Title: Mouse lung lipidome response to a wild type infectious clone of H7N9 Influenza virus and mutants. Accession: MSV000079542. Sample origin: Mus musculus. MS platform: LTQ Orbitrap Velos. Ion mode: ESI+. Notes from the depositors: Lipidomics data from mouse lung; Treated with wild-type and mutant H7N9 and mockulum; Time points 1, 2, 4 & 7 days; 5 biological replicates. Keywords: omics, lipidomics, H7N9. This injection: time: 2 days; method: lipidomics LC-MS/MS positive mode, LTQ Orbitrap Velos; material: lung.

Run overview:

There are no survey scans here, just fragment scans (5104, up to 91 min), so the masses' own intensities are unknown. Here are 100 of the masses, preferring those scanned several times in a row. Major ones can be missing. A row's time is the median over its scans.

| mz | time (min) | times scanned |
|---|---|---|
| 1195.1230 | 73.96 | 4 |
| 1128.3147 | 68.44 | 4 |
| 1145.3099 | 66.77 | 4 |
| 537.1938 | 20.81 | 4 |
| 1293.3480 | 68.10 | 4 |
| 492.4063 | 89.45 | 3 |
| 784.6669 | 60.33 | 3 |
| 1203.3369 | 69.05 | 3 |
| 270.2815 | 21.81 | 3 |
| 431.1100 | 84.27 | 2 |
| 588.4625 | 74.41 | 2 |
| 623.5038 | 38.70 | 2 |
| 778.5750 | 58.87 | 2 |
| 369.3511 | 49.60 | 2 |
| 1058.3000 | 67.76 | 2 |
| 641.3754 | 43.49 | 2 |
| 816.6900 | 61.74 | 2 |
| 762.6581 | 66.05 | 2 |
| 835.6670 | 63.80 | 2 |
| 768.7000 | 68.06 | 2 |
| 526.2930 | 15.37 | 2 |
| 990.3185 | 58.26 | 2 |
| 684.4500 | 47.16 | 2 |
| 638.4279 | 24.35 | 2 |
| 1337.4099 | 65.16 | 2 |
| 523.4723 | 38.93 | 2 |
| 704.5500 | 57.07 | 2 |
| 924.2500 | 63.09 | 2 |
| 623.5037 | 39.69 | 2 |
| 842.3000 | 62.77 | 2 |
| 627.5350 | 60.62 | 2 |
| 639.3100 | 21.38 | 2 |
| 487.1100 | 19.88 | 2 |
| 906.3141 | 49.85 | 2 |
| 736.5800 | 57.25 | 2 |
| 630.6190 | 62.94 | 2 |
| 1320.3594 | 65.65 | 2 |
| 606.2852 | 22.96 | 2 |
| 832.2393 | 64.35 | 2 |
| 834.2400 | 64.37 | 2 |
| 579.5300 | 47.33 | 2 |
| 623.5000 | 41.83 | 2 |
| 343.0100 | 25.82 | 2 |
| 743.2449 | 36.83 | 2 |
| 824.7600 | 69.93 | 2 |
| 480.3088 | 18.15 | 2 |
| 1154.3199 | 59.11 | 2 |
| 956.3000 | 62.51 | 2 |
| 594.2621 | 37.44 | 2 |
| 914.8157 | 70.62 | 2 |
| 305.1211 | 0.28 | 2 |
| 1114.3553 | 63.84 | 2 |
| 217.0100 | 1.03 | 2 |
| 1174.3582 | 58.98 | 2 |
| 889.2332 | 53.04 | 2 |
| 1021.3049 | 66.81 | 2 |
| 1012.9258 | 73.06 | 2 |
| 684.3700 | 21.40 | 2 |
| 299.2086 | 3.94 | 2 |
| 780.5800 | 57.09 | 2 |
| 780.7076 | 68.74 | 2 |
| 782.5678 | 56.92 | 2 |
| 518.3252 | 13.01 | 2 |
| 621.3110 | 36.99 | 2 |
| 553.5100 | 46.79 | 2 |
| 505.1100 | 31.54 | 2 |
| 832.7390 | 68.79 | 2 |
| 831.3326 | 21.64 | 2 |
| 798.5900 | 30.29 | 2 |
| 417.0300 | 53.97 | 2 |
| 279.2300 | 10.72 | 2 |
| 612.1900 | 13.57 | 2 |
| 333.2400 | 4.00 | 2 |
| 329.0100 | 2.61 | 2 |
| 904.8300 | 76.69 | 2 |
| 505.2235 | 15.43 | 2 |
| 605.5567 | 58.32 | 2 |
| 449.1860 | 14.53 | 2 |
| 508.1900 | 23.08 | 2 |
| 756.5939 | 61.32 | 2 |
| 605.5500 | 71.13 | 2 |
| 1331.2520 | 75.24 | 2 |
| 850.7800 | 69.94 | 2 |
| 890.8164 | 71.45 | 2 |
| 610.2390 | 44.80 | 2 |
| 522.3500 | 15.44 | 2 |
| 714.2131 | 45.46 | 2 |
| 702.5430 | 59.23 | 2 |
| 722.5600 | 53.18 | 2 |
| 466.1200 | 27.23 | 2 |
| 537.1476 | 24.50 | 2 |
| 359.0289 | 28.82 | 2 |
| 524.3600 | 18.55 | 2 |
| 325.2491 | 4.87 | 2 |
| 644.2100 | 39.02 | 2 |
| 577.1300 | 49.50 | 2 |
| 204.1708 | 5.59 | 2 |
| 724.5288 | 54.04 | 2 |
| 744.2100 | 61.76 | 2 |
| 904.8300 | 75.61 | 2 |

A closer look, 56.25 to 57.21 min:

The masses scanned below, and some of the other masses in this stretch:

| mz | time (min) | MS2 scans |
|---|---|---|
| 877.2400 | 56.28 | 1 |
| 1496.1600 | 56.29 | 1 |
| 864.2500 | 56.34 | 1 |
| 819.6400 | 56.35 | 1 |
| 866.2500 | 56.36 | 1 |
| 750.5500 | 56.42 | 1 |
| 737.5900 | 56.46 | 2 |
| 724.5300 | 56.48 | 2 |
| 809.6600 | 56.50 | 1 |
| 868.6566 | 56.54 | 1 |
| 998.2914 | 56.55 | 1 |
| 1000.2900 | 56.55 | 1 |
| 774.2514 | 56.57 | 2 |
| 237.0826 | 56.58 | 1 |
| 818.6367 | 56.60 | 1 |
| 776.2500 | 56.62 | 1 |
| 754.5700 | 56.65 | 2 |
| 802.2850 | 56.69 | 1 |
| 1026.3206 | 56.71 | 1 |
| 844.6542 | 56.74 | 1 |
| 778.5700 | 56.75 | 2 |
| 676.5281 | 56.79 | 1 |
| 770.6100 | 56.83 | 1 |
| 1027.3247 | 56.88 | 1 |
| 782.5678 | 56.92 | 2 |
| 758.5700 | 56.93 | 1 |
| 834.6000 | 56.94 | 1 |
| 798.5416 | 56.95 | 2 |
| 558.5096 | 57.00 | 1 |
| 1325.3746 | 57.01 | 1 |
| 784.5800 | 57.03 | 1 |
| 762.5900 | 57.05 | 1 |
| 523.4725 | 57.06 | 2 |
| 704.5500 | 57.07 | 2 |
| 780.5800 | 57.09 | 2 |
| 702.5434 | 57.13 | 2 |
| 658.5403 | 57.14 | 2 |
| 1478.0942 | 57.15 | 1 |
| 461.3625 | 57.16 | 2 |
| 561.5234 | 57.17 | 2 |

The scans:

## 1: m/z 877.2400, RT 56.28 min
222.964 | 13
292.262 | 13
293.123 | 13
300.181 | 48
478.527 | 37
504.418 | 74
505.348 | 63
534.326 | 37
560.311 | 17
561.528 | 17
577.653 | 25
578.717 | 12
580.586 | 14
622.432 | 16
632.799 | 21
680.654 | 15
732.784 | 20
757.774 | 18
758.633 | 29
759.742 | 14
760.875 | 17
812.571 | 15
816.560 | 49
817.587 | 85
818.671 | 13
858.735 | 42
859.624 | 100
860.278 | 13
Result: Tentative composition C40H45O22+. Much of the strong signal is not assigned to this ion.

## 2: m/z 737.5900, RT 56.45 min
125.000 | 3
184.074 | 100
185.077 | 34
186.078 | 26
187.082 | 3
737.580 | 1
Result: Tentatively the lipid PC O-32:0;O (C40H82NO8P, [M+H]+). The selected precursor is its M+1 isotope peak.

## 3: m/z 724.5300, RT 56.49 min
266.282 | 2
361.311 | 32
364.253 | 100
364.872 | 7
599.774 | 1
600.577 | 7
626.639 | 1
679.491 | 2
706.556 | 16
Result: Ion formula C41H75NO7P+; adduct and structure open. Likely class: Glycerophospholipids. This scan alone may not settle the call.
Peaks: 361.311 C24H41O2+

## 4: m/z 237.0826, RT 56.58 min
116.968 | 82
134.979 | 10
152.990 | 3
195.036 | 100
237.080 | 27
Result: Reads as inorganic or metal-containing ion.

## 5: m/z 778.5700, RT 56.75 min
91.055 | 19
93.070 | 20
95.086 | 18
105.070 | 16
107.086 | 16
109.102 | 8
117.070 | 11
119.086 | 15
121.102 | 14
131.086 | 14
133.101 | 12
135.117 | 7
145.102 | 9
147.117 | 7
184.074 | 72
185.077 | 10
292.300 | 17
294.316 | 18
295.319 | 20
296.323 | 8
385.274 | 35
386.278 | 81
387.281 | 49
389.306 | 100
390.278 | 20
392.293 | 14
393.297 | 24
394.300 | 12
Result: Fragments with one fitting formula: 147.117 C11H15+, 145.102 C11H13+, 135.117 C10H15+, 133.101 C10H13+, 131.086 C10H11+, 121.102 C9H13+, 119.086 C9H11+, 117.070 C9H9+, 109.102 C8H13+, 107.086 C8H11+, 105.070 C8H9+, 95.086 C7H11+, 93.070 C7H9+, 91.055 C7H7+.

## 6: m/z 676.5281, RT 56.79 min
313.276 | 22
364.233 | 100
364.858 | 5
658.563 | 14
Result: Tentative composition C37H75NO7P+.

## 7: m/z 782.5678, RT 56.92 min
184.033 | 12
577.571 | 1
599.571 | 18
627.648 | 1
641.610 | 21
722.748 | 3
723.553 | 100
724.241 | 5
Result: Lipid PC 34:1 (C42H82NO8P, [M+Na]+); chains and positions are not fixed. This scan alone may not settle the call.
Peaks: 641.610 C40H81O5+

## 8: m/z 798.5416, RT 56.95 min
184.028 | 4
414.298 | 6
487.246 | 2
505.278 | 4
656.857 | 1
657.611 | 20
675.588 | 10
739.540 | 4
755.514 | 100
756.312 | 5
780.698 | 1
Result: Appears at about the same time as scan 7, and the two masses fit one molecule, C42H82NO8P, as [M+Na]+ there and [M+K]+ here. Without that clue: Ion formula C45H78NNaO7P+; adduct and structure open. This scan alone may not settle the call. Much of the strong signal is not assigned to this ion.

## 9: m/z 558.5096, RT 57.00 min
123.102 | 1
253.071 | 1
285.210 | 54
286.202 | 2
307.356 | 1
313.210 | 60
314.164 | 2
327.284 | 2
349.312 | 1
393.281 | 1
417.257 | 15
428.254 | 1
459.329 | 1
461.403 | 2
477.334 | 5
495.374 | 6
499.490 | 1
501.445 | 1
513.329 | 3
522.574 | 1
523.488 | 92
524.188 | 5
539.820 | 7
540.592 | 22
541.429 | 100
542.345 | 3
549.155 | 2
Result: Tentative composition C33H68NO5+. This scan alone may not settle the call. Much of the strong signal is not assigned to this ion.

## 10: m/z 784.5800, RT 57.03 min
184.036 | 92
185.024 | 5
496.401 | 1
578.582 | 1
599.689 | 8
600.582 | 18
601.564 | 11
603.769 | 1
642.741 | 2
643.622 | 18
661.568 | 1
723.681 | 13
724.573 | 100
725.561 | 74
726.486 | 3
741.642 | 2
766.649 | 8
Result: Tentative composition C42H84NNaO8P+. Another ion of the same compound would help confirm this.

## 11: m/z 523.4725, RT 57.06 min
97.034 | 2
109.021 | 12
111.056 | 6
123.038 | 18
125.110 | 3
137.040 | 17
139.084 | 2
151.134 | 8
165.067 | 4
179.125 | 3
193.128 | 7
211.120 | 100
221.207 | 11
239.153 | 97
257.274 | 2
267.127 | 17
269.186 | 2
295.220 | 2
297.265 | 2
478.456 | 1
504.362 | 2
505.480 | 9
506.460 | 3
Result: Ion formula C33H63O4+; adduct and structure open. This scan alone may not settle the call.

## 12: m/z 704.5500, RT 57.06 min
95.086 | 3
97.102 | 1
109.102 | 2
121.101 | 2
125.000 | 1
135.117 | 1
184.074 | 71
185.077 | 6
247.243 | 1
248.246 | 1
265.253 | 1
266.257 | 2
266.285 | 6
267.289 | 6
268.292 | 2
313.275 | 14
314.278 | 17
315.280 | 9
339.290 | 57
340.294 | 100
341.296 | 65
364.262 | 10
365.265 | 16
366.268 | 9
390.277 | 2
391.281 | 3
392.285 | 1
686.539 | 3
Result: Tentative composition C39H77NO7P+. Likely class: Glycerophospholipids. The selected precursor is its M+2 isotope peak.

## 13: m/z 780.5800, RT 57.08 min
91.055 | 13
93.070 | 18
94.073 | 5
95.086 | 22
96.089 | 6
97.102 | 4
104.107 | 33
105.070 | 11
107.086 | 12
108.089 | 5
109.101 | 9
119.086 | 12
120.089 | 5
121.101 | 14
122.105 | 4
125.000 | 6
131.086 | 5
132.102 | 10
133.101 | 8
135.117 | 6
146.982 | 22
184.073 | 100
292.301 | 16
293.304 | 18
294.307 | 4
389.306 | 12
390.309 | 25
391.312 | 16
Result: Fragments with one fitting formula: 135.117 C10H15+, 133.101 C10H13+, 132.102 C6H14NO2+, 131.086 C10H11+, 121.101 C9H13+, 119.086 C9H11+, 109.101 C8H13+, 107.086 C8H11+, 105.070 C8H9+, 104.107 C5H14NO+, 95.086 C7H11+, 93.070 C7H9+, 91.055 C7H7+.

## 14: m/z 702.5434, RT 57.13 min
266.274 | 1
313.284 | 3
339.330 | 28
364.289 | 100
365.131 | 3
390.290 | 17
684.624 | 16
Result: Tentative composition C39H77NO7P+. Likely class: Glycerophospholipids. This scan alone may not settle the call.

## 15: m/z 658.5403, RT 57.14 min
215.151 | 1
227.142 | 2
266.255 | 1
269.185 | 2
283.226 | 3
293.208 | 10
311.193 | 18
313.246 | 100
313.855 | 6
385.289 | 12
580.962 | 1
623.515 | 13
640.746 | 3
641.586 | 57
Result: Ion formula C41H72NO5+; adduct and structure open. This scan alone may not settle the call. Much of the strong signal is not assigned to this ion.

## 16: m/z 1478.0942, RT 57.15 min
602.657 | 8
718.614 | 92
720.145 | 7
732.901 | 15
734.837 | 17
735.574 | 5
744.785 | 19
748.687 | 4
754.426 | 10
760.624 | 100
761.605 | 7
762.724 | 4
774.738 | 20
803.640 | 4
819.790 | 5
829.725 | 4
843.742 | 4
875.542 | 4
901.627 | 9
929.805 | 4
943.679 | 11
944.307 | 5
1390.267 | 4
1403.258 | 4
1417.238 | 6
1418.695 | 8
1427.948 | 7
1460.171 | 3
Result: Ion formula C82H156N2NaO14P2+; adduct and structure open. Another ion of the same compound would help confirm this. Much of the strong signal is not assigned to this ion.

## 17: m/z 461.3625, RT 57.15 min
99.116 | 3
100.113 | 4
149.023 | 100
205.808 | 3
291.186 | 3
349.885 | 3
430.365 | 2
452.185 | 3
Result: Likely formula C29H48O4 ([M+H]+, ion C29H49O4+). Likely class: Benzene and substituted derivatives. This scan alone may not settle the call.
Peaks: 149.023 C8H5O3+
Ranked candidates for C29H48O4 [M+H]+: 1-O-decyl 2-O-undecyl benzene-1,2-dicarboxylate, CCCCCCCCCCCOC(=O)c1ccccc1C(=O)OCCCCCCCCCC, p=0.13; 2-henicosoxycarbonylbenzoic acid, CCCCCCCCCCCCCCCCCCCCCOC(=O)c1ccccc1C(=O)O, p=0.08; not listed, p=0.79

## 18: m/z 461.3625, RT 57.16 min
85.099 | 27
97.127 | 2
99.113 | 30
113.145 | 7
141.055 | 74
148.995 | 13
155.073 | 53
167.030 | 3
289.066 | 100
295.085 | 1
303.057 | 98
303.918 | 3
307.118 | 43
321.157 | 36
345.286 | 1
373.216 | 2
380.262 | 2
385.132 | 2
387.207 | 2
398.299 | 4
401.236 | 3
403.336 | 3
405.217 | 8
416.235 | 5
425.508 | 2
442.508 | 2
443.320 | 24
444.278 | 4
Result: Ion formula C29H49O4+; adduct and structure open. This scan alone may not settle the call. Much of the strong signal is not assigned to this ion.

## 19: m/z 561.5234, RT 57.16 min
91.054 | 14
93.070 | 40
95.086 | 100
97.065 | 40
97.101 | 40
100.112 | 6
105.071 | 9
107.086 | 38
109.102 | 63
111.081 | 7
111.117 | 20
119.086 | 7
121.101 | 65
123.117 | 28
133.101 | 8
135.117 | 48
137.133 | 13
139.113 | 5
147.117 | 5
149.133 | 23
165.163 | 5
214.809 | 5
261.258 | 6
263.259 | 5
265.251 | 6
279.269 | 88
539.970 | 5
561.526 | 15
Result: Likely formula C37H68O3 ([M+H]+, ion C37H69O3+).
Peaks: 561.526 precursor; 279.269 C19H35O+; 261.258 C19H33+; 165.163 C12H21+; 149.133 C11H17+; 147.117 C11H15+; 139.113 C9H15O+; 137.133 C10H17+; 135.117 C10H15+; 133.101 C10H13+; 123.117 C9H15+; 121.101 C9H13+; 119.086 C9H11+; 111.117 C8H15+; 111.081 C7H11O+; 109.102 C8H13+; 107.086 C8H11+; 105.071 C8H9+; 97.101 C7H13+; 97.065 C6H9O+; 95.086 C7H11+; 93.070 C7H9+; 91.054 C7H7+

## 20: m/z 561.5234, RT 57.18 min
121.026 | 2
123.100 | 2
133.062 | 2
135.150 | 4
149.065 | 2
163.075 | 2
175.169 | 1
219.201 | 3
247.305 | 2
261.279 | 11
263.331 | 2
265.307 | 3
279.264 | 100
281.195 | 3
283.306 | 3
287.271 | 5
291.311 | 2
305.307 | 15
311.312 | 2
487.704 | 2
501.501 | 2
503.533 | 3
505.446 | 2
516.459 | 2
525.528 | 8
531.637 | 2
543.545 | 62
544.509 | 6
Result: Tentative composition C37H69O3+. This scan alone may not settle the call. Much of the strong signal is not assigned to this ion.

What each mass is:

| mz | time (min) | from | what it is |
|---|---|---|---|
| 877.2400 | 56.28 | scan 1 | tentatively C40H45O22+ (the spectrum may be mixed) |
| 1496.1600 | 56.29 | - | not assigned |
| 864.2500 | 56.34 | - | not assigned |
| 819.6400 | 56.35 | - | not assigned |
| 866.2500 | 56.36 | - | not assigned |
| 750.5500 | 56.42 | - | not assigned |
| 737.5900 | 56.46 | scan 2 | perhaps an isotope peak of C40H83NO8P+ |
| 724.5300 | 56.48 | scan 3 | probably C41H75NO7P+ |
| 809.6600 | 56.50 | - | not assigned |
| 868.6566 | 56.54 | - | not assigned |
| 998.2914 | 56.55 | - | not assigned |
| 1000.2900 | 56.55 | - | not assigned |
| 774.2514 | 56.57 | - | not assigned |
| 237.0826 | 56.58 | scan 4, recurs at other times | probably an inorganic or metal-containing ion (perhaps background, or a peak's tail) |
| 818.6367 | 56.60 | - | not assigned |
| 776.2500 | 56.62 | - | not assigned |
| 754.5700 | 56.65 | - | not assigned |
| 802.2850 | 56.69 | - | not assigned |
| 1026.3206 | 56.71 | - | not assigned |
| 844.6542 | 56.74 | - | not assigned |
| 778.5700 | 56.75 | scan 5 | not assigned |
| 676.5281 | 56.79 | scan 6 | tentatively C37H75NO7P+ |
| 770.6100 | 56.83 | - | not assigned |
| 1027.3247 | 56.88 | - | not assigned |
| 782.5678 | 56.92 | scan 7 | likely PC 34:1, C42H82NO8P [M+Na]+ |
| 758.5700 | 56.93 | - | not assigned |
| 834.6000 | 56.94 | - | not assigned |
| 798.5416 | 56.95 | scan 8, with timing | probably C45H78NNaO7P+ (the spectrum may be mixed), though it may just be [M+K]+ of the molecule that gives 782.5678 (likely PC 34:1) |
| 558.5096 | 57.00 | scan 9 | tentatively C33H68NO5+ (the spectrum may be mixed) |
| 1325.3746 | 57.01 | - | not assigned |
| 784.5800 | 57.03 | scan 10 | tentatively C42H84NNaO8P+ |
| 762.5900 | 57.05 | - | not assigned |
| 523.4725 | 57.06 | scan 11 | probably C33H63O4+ |
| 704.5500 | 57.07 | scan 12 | perhaps an isotope peak of C39H77NO7P+ |
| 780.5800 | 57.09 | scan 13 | not assigned |
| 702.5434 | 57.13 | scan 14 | tentatively C39H77NO7P+ |
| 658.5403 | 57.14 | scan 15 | probably C41H72NO5+ (the spectrum may be mixed) |
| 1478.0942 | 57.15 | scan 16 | probably C82H156N2NaO14P2+ (the spectrum may be mixed) |
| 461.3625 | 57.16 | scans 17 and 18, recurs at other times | probably C29H48O4 [M+H]+ (perhaps background, or a peak's tail) |
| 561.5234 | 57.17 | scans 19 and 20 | probably C37H68O3 [M+H]+ |